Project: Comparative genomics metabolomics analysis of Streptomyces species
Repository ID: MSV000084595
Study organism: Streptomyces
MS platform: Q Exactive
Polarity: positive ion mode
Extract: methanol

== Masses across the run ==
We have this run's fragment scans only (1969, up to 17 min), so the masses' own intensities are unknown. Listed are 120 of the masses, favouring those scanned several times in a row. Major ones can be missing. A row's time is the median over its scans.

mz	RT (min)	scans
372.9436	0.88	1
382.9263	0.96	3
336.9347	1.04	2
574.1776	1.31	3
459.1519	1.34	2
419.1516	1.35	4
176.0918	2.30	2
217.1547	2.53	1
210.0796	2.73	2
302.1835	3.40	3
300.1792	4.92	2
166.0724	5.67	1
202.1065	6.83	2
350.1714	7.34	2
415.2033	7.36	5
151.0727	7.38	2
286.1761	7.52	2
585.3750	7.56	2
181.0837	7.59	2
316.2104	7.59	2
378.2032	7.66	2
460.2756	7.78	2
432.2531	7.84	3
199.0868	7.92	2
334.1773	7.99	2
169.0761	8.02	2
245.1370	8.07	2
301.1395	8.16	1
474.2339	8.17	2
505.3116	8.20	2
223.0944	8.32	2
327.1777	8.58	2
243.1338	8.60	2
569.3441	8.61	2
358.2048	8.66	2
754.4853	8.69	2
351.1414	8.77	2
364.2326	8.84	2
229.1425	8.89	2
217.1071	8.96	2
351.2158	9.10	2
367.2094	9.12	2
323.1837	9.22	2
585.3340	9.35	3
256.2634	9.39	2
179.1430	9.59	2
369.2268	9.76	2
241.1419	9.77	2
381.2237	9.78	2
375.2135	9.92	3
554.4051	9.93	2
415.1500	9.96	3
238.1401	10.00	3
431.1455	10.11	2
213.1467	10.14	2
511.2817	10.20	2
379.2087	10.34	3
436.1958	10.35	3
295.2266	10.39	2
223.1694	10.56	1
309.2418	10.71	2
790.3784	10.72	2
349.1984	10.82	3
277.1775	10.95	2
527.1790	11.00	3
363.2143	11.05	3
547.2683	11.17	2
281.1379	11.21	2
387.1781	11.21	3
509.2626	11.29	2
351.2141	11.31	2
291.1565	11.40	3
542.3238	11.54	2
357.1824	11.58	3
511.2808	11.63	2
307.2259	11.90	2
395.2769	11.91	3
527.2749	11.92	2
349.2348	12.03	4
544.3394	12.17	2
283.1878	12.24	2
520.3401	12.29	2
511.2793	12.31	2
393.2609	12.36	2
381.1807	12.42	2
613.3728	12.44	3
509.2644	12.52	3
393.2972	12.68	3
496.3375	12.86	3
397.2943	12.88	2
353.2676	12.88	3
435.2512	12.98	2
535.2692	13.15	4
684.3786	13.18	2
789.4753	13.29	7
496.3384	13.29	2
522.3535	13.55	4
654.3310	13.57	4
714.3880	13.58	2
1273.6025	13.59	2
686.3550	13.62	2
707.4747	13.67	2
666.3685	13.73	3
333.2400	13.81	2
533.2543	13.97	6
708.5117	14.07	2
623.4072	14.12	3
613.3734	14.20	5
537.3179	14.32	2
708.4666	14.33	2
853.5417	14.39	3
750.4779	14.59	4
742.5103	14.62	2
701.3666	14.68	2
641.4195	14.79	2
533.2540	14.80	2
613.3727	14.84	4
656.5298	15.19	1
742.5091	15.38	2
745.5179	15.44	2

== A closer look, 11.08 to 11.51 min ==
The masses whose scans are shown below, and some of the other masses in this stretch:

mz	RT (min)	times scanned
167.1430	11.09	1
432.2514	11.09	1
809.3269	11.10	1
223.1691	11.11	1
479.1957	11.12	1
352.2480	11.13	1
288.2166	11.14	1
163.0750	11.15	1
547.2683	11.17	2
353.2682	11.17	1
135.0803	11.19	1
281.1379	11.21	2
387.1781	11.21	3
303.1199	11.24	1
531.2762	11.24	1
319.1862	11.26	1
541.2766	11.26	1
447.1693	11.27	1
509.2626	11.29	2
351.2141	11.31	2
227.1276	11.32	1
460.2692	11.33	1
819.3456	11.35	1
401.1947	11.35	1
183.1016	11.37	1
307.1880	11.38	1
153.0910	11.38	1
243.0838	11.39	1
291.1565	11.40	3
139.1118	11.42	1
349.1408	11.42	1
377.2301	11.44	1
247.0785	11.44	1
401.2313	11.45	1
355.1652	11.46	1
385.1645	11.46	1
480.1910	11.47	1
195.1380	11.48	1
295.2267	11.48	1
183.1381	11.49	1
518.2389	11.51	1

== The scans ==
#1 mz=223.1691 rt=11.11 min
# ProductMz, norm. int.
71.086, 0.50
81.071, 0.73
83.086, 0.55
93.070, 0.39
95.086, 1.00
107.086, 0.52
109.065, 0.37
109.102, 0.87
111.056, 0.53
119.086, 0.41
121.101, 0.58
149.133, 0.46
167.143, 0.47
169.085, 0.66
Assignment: The ion is C14H23O2+. Confidence 0.99.
Assigned peaks: m/z 71.086 C5H11+; m/z 81.071 C6H9+; m/z 83.086 C6H11+; m/z 93.070 C7H9+; m/z 95.086 C7H11+; m/z 107.086 C8H11+; m/z 109.065 C7H9O+; m/z 109.102 C8H13+; m/z 119.086 C9H11+; m/z 121.101 C9H13+; m/z 149.133 C11H17+ (C3H6O2 lost); m/z 167.143 C11H19O+ (C3H4O lost)

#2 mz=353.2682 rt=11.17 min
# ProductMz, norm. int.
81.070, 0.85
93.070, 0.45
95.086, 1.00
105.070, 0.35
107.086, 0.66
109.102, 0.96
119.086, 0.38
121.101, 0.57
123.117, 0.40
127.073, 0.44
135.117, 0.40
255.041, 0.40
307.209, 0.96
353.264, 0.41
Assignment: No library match. No formula scored well. By mass alone: 135.117 C10H15+, 123.117 C9H15+, 121.101 C9H13+, 119.086 C9H11+, 109.102 C8H13+, 107.086 C8H11+, 105.070 C8H9+, 95.086 C7H11+, 93.070 C7H9+, 81.070 C6H9+.

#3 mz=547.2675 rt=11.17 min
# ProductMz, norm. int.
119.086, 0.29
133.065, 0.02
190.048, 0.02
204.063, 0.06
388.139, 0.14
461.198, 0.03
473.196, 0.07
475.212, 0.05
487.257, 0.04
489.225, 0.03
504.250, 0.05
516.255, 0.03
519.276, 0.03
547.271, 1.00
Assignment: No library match. No formula scored well. By mass alone: 119.086 C9H11+.

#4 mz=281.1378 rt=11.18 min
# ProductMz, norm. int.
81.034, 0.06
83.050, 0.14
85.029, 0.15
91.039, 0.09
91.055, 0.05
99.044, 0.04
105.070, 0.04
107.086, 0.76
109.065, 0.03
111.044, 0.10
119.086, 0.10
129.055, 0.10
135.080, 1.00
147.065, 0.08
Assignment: The ion is C15H21O5+. Confidence 0.99.
Assigned peaks: m/z 81.034 C5H5O+; m/z 83.050 C5H7O+; m/z 85.029 C4H5O2+; m/z 91.039 C3H7O3+; m/z 91.055 C7H7+; m/z 105.070 C8H9+; m/z 107.086 C8H11+; m/z 111.044 C6H7O2+; m/z 119.086 C9H11+; m/z 129.055 C6H9O3+; m/z 135.080 C9H11O+; m/z 147.065 C6H11O4+
Chance of each structure for C15H22O6 [M+H-H2O]+: Cc1ccc(C2OC(CO)C(O)C(C(O)CO)O2)cc1C: 0.09; Cc1ccc(C2OCC(O)C(C(O)C(O)CO)O2)c(C)c1: 0.05; other: 0.86

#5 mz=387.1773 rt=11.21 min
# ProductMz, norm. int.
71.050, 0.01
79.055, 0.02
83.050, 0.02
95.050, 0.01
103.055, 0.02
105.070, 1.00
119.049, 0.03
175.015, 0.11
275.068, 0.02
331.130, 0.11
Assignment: Tentative composition C20H28NaO6+. This ion alone may not settle the call. Confidence 0.59.
Assigned peaks: m/z 105.070 C8H9+

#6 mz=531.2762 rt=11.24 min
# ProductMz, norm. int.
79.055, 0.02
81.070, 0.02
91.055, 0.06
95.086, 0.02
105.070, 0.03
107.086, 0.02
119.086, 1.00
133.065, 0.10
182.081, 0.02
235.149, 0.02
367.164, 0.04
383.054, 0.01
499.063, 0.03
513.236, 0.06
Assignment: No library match. Ranked ion formulas (unconfirmed): C21H43N2O13+, score 0.23. By mass alone: 119.086 C9H11+, 91.055 C7H7+.

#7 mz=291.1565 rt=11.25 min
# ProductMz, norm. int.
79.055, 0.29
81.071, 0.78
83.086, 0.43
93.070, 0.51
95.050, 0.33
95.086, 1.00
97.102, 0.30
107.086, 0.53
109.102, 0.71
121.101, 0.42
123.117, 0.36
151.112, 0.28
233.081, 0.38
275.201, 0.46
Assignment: C15H24NaO4+; most likely C15H24O4 as [M+Na]+. No structure assigned. Confidence 0.89.
Assigned peaks: m/z 79.055 C6H7+; m/z 81.071 C6H9+; m/z 83.086 C6H11+; m/z 93.070 C7H9+; m/z 95.050 C6H7O+; m/z 95.086 C7H11+; m/z 97.102 C7H13+; m/z 107.086 C8H11+; m/z 109.102 C8H13+; m/z 121.101 C9H13+; m/z 123.117 C9H15+; m/z 151.112 C10H15O+

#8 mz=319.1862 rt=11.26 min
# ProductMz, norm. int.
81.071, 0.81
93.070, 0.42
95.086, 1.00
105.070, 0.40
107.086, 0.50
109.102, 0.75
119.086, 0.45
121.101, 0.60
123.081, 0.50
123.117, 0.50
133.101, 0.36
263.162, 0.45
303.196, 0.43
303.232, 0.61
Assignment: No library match. Ranked ion formulas (unconfirmed): C14H27N2O6+, score 0.52. If right, neutral C14H26N2O6, [M+H]+. Assuming C14H27N2O6+: assigned product ions: 263.162 C11H23N2O5+, 133.101 C10H13+, 123.117 C9H15+, 123.081 C8H11O+, 121.101 C9H13+, 119.086 C9H11+, 109.102 C8H13+, 107.086 C8H11+, 105.070 C8H9+, 95.086 C7H11+, 93.070 C7H9+, 81.071 C6H9+.

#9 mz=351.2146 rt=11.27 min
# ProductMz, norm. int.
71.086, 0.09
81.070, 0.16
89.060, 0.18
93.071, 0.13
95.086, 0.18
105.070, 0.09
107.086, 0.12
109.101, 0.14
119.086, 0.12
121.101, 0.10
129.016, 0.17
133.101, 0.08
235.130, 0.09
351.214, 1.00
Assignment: C18H32NaO5+; most likely C18H32O5 as [M+Na]+. No structure assigned. A better scan would help confirm this. Confidence 0.77.
Assigned peaks: m/z 71.086 C5H11+; m/z 81.070 C6H9+; m/z 93.071 C7H9+; m/z 95.086 C7H11+; m/z 105.070 C8H9+; m/z 107.086 C8H11+; m/z 109.101 C8H13+; m/z 119.086 C9H11+; m/z 121.101 C9H13+; m/z 129.016 C3H6NaO4+; m/z 133.101 C10H13+; m/z 235.130 C12H20NaO3+; m/z 351.214 C18H32NaO5+ (precursor)

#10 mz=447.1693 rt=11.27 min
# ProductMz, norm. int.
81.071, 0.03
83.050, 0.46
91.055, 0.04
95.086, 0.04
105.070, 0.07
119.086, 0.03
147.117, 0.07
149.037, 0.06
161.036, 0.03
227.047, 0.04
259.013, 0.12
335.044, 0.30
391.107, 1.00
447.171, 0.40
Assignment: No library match. No formula scored well. Mass differences fit C4H8 to 391.107. By mass alone: 147.117 C11H15+, 105.070 C8H9+, 83.050 C5H7O+.

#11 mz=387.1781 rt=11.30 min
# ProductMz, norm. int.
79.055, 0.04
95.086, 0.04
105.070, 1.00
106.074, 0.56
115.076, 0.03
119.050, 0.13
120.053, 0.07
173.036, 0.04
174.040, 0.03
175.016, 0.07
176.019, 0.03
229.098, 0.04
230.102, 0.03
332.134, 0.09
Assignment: Tentative composition C20H28NaO6+. This ion alone may not settle the call. Confidence 0.80.
Assigned peaks: m/z 79.055 C6H7+; m/z 95.086 C7H11+; m/z 105.070 C8H9+; m/z 119.050 C8H7O+

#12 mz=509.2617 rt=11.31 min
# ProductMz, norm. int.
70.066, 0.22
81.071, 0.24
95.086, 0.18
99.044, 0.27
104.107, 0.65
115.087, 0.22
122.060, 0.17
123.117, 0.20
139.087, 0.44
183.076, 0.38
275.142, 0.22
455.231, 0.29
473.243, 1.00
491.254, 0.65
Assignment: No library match. Ranked ion formulas (unconfirmed): C27H38N2NaO6+, score 0.09. Mass differences fit 3 H2O to 455.231. By mass alone: 139.087 C7H11N2O+, 123.117 C9H15+, 122.060 C7H8NO+, 115.087 C5H11N2O+, 104.107 C5H14NO+, 99.044 C5H7O2+, 95.086 C7H11+, 81.071 C6H9+.

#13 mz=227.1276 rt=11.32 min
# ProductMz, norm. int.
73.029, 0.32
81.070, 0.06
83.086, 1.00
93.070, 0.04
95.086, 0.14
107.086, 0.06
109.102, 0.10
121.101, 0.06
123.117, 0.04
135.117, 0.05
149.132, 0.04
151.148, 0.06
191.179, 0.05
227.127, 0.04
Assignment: Tentatively 1,6-Bis(acryloyloxy)hexane, C=CC(=O)OCCCCCCOC(=O)C=C or a related isomer (C12H18O4, [M+H]+). Confidence 0.51.
Assigned peaks: m/z 73.029 C3H5O2+; m/z 81.070 C6H9+; m/z 83.086 C6H11+; m/z 93.070 C7H9+; m/z 95.086 C7H11+; m/z 107.086 C8H11+; m/z 109.102 C8H13+; m/z 121.101 C9H13+; m/z 123.117 C9H15+; m/z 135.117 C10H15+ (C2H4O4 lost); m/z 149.132 C11H17+ (CH2O4 lost); m/z 227.127 C12H19O4+ (precursor)
Chance of each structure for C12H18O4 [M+H]+: 1,6-Bis(acryloyloxy)hexane, C=CC(=O)OCCCCCCOC(=O)C=C: 0.44; (3-methyl-5-prop-2-enoyloxypentyl) prop-2-enoate, C=CC(=O)OCCC(C)CCOC(=O)C=C: 0.08; 5-prop-2-enoyloxyhexyl prop-2-enoate, C=CC(=O)OCCCCC(C)OC(=O)C=C: 0.04; 2-prop-2-enoyloxyhexyl prop-2-enoate, C=CC(=O)OCC(CCCC)OC(=O)C=C: 0.04; other: 0.40

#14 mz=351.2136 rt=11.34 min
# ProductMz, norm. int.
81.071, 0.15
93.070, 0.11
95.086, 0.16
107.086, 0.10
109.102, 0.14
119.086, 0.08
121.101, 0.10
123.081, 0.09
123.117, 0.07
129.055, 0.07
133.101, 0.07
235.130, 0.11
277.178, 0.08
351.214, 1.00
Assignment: C18H32NaO5+; most likely C18H32O5 as [M+Na]+. No structure assigned. Confidence 0.82.
Assigned peaks: m/z 81.071 C6H9+; m/z 93.070 C7H9+; m/z 95.086 C7H11+; m/z 107.086 C8H11+; m/z 109.102 C8H13+; m/z 119.086 C9H11+; m/z 121.101 C9H13+; m/z 123.081 C8H11O+; m/z 123.117 C9H15+; m/z 129.055 C6H9O3+; m/z 133.101 C10H13+; m/z 235.130 C12H20NaO3+; m/z 277.178 C15H26NaO3+ (C3H6O2 lost); m/z 351.214 C18H32NaO5+ (precursor)

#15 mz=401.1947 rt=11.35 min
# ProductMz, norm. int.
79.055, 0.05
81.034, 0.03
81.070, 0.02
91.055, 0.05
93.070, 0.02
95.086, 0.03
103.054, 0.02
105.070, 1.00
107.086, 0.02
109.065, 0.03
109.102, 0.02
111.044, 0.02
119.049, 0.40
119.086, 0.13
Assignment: C23H29O6+; most likely C23H28O6 as [M+H]+. No structure assigned. Confidence 0.86.
Assigned peaks: m/z 79.055 C6H7+; m/z 91.055 C7H7+; m/z 105.070 C8H9+; m/z 119.049 C8H7O+; m/z 119.086 C9H11+
Chance of each structure for C23H28O6 [M+H]+: CCc1ccc(C2OC3COC(c4ccc(C)cc4)OC3C(C(O)CO)O2)cc1: 0.17; CCc1ccc(C2OCC3OC(c4ccc(C)cc4)OC(C(O)CO)C3O2)cc1: 0.13; Cc1ccc(C2OCC3OC(c4ccc(C)c(C)c4)OC(C(O)CO)C3O2)cc1: 0.10; Cc1ccc(C2OC3COC(c4ccc(C)c(C)c4)OC3C(C(O)CO)O2)cc1: 0.06; other: 0.54

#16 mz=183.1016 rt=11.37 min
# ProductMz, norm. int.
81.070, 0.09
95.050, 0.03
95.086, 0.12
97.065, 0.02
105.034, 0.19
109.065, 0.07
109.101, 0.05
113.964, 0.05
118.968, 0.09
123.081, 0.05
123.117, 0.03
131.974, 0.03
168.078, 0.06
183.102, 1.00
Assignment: C10H15O3+; most likely C10H14O3 as [M+H]+. No structure assigned. Confidence 0.80.
Assigned peaks: m/z 81.070 C6H9+; m/z 95.050 C6H7O+ (C4H8O2 lost); m/z 95.086 C7H11+ (C3H4O3 lost); m/z 97.065 C6H9O+ (C4H6O2 lost); m/z 105.034 C7H5O+; m/z 109.065 C7H9O+ (C3H6O2 lost); m/z 109.101 C8H13+ (C2H2O3 lost); m/z 123.081 C8H11O+ (C2H4O2 lost); m/z 168.078 C9H12O3+•; m/z 183.102 C10H15O3+ (precursor)

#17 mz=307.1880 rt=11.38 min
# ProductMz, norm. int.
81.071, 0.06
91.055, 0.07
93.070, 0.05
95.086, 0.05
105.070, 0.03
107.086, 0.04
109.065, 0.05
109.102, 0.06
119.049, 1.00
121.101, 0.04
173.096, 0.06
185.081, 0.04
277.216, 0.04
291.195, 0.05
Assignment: C16H28NaO4+; most likely C16H28O4 as [M+Na]+. No structure assigned. Confidence 0.80.
Assigned peaks: m/z 81.071 C6H9+; m/z 91.055 C7H7+; m/z 93.070 C7H9+; m/z 95.086 C7H11+; m/z 109.065 C7H9O+; m/z 109.102 C8H13+; m/z 119.049 C8H7O+

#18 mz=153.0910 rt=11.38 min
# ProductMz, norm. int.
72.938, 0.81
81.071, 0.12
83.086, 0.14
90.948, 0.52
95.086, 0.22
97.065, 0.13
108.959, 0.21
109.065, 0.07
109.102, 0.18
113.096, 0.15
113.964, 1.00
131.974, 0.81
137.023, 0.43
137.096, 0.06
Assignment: The ion is C9H13O2+. Some main peaks are unassigned, so the spectrum may be mixed.

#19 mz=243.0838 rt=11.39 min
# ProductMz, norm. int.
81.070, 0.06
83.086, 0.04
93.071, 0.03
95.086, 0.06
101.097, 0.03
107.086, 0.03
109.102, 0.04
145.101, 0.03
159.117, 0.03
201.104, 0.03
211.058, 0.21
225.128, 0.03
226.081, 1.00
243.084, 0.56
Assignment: C15H15OS+; most likely C15H14OS as [M+H]+. No structure assigned. Confidence 0.86.
Assigned peaks: m/z 81.070 C6H9+; m/z 95.086 C7H11+; m/z 211.058 C14H11S+ (CH4O lost); m/z 226.081 C15H14S+•; m/z 243.084 C15H15OS+ (precursor)
Chance of each structure for C15H14OS [M+H]+: 9,9-dimethylthioxanthene 10-oxide, CC1(C)c2ccccc2S(=O)c2ccccc21: 0.10; 2,7-dimethyl-9H-thioxanthene 10-oxide, Cc1ccc2c(c1)Cc1cc(C)ccc1S2=O: 0.07; 2-ethyl-8-methyldibenzothiophene 5-oxide, CCc1ccc2c(c1)-c1cc(C)ccc1S2=O: 0.04; 1,2-dimethyl-9H-thioxanthene 10-oxide, Cc1ccc2c(c1C)Cc1ccccc1S2=O: 0.04; other: 0.75

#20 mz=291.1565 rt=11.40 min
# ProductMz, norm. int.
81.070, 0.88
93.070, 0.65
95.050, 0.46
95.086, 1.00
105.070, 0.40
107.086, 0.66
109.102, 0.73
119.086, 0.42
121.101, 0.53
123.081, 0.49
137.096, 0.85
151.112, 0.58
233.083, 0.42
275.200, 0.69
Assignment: C15H24NaO4+; most likely C15H24O4 as [M+Na]+. No structure assigned. Confidence 0.89.
Assigned peaks: m/z 81.070 C6H9+; m/z 93.070 C7H9+; m/z 95.050 C6H7O+; m/z 95.086 C7H11+; m/z 105.070 C8H9+; m/z 107.086 C8H11+; m/z 109.102 C8H13+; m/z 119.086 C9H11+; m/z 121.101 C9H13+; m/z 123.081 C8H11O+; m/z 137.096 C9H13O+; m/z 151.112 C10H15O+

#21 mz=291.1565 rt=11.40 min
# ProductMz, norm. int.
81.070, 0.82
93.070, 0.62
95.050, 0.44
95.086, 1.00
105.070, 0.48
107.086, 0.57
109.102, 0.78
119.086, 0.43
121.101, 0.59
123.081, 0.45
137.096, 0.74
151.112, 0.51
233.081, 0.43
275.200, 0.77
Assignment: C15H24NaO4+; most likely C15H24O4 as [M+Na]+. No structure assigned. Confidence 0.89.
Assigned peaks: m/z 81.070 C6H9+; m/z 93.070 C7H9+; m/z 95.050 C6H7O+; m/z 95.086 C7H11+; m/z 105.070 C8H9+; m/z 107.086 C8H11+; m/z 109.102 C8H13+; m/z 119.086 C9H11+; m/z 121.101 C9H13+; m/z 123.081 C8H11O+; m/z 137.096 C9H13O+; m/z 151.112 C10H15O+

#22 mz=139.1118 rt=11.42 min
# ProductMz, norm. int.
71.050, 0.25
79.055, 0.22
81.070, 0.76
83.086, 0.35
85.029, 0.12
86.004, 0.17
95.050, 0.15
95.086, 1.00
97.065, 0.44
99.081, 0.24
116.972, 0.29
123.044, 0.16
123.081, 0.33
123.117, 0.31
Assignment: The ion is C9H15O+. Confidence 0.99.
Assigned peaks: m/z 71.050 C4H7O+ (C5H8 lost); m/z 79.055 C6H7+ (C3H8O lost); m/z 81.070 C6H9+ (C3H6O lost); m/z 83.086 C6H11+ (C3H4O lost); m/z 95.050 C6H7O+ (C3H8 lost); m/z 95.086 C7H11+ (C2H4O lost); m/z 97.065 C6H9O+ (C3H6 lost); m/z 99.081 C6H11O+ (C3H4 lost); m/z 123.081 C8H11O+ (CH4 lost)

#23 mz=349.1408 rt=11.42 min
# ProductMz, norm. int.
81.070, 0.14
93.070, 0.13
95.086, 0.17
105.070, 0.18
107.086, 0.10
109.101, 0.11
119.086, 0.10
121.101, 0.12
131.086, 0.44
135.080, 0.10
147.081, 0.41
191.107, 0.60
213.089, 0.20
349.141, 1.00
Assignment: C20H22NaO4+; most likely C20H22O4 as [M+Na]+. No structure assigned. Confidence 0.78.
Assigned peaks: m/z 81.070 C6H9+; m/z 93.070 C7H9+; m/z 95.086 C7H11+; m/z 105.070 C8H9+; m/z 107.086 C8H11+; m/z 109.101 C8H13+; m/z 119.086 C9H11+; m/z 121.101 C9H13+; m/z 131.086 C10H11+; m/z 135.080 C9H11O+; m/z 147.081 C10H11O+; m/z 191.107 C12H15O2+; m/z 213.089 C12H14NaO2+; m/z 349.141 C20H22NaO4+ (precursor)

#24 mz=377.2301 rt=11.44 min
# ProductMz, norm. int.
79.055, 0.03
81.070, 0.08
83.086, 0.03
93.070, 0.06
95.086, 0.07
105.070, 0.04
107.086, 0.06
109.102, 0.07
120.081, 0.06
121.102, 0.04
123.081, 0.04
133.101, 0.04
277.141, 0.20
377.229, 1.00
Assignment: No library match. No formula scored well. By mass alone: 133.101 C10H13+, 123.081 C8H11O+, 121.102 C9H13+, 120.081 C8H10N+, 109.102 C8H13+, 107.086 C8H11+, 105.070 C8H9+, 95.086 C7H11+, 93.070 C7H9+, 83.086 C6H11+, 81.070 C6H9+.

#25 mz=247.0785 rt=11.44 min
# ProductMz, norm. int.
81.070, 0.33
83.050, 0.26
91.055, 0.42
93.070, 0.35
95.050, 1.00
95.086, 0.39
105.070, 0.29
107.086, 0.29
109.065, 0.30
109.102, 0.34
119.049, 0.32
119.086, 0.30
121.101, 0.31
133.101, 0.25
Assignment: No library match. Ranked ion formulas (unconfirmed): C14H15O2S+, score 0.82; C8H16NaO7+, score 0.11. Assuming C14H15O2S+: fragment formulas: 133.101 C10H13+, 119.086 C9H11+, 119.049 C8H7O+, 109.065 C7H9O+, 107.086 C8H11+, 105.070 C8H9+, 95.086 C7H11+, 95.050 C6H7O+, 93.070 C7H9+, 91.055 C7H7+, 83.050 C5H7O+, 81.070 C6H9+.

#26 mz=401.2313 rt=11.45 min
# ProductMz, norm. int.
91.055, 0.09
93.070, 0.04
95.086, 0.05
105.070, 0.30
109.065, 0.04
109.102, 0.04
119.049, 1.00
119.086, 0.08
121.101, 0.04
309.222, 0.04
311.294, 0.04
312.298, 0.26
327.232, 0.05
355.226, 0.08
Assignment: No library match. Ranked ion formulas (unconfirmed): C24H33O5+, score 0.57. Assuming C24H33O5+: assigned product ions: 355.226 C23H31O3+, 327.232 C22H31O2+, 121.101 C9H13+, 119.086 C9H11+, 119.049 C8H7O+, 109.065 C7H9O+, 105.070 C8H9+, 95.086 C7H11+, 91.055 C7H7+.

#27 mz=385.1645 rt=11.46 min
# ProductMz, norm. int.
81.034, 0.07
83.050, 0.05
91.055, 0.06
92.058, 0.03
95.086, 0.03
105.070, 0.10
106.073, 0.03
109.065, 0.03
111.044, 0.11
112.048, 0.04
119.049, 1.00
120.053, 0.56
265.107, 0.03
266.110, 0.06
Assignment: C22H25O6+; most likely C22H24O6 as [M+H]+. No structure assigned. Confidence 0.89.
Assigned peaks: m/z 81.034 C5H5O+; m/z 83.050 C5H7O+; m/z 91.055 C7H7+; m/z 105.070 C8H9+; m/z 111.044 C6H7O2+; m/z 119.049 C8H7O+

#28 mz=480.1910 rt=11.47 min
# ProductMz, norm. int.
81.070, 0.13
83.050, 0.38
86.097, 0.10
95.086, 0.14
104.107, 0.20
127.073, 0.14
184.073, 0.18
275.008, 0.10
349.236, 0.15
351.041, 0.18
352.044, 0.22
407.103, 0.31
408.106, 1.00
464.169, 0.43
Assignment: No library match. No formula scored well. By mass alone: 104.107 C5H14NO+, 95.086 C7H11+, 86.097 C5H12N+, 83.050 C5H7O+, 81.070 C6H9+.

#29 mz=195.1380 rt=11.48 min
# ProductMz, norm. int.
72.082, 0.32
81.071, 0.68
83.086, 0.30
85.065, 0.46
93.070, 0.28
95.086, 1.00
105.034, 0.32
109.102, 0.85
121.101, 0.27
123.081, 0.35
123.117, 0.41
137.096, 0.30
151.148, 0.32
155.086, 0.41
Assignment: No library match. No formula scored well. Mass differences fit CO2 to 151.148. By mass alone: 151.148 C11H19+, 137.096 C9H13O+, 123.117 C9H15+, 123.081 C8H11O+, 121.101 C9H13+, 109.102 C8H13+, 95.086 C7H11+, 93.070 C7H9+, 85.065 C5H9O+, 81.071 C6H9+.

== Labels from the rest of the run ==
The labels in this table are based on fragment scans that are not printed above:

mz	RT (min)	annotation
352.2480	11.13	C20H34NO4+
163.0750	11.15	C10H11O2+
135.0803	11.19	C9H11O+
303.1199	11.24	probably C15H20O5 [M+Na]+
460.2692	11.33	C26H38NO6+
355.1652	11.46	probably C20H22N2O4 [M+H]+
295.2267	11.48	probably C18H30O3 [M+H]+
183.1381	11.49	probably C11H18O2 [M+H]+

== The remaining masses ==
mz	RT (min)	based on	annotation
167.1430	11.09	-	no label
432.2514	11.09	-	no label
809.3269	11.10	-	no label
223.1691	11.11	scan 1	C14H23O2+
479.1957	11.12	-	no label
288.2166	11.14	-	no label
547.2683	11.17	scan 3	no label
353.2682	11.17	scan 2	no label
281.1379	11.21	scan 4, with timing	probably [M+H]+ of the molecule that gives 303.1199 (C15H20O5)
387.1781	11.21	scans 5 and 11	tentatively C20H28NaO6+
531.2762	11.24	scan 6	no label
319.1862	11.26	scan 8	no label
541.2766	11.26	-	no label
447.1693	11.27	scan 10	no label
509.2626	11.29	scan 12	no label
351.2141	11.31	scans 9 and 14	probably C18H32O5 [M+Na]+
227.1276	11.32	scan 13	tentatively 1,6-Bis(acryloyloxy)hexane or an isomer, C12H18O4 [M+H]+, usually a lab contaminant
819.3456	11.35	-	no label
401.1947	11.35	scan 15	probably C23H28O6 [M+H]+
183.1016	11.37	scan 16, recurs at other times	probably C10H14O3 [M+H]+ (perhaps background, or a peak's tail)
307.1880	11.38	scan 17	probably C16H28O4 [M+Na]+
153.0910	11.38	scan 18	probably C9H13O2+ (the spectrum may be mixed)
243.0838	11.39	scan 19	probably C15H14OS [M+H]+
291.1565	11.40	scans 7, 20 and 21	probably C15H24O4 [M+Na]+
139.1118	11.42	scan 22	C9H15O+
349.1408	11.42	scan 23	probably C20H22O4 [M+Na]+
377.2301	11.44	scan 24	no label
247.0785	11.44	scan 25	no label
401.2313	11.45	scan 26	no label
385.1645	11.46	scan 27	probably C22H24O6 [M+H]+
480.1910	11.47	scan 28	no label
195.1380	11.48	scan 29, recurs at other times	no label (perhaps background, or a peak's tail)
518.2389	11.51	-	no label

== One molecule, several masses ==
- At 11.24 min, 2 masses probably come from one molecule, C15H20O5: 303.1199 [M+Na]+ and 281.1379 [M+H]+.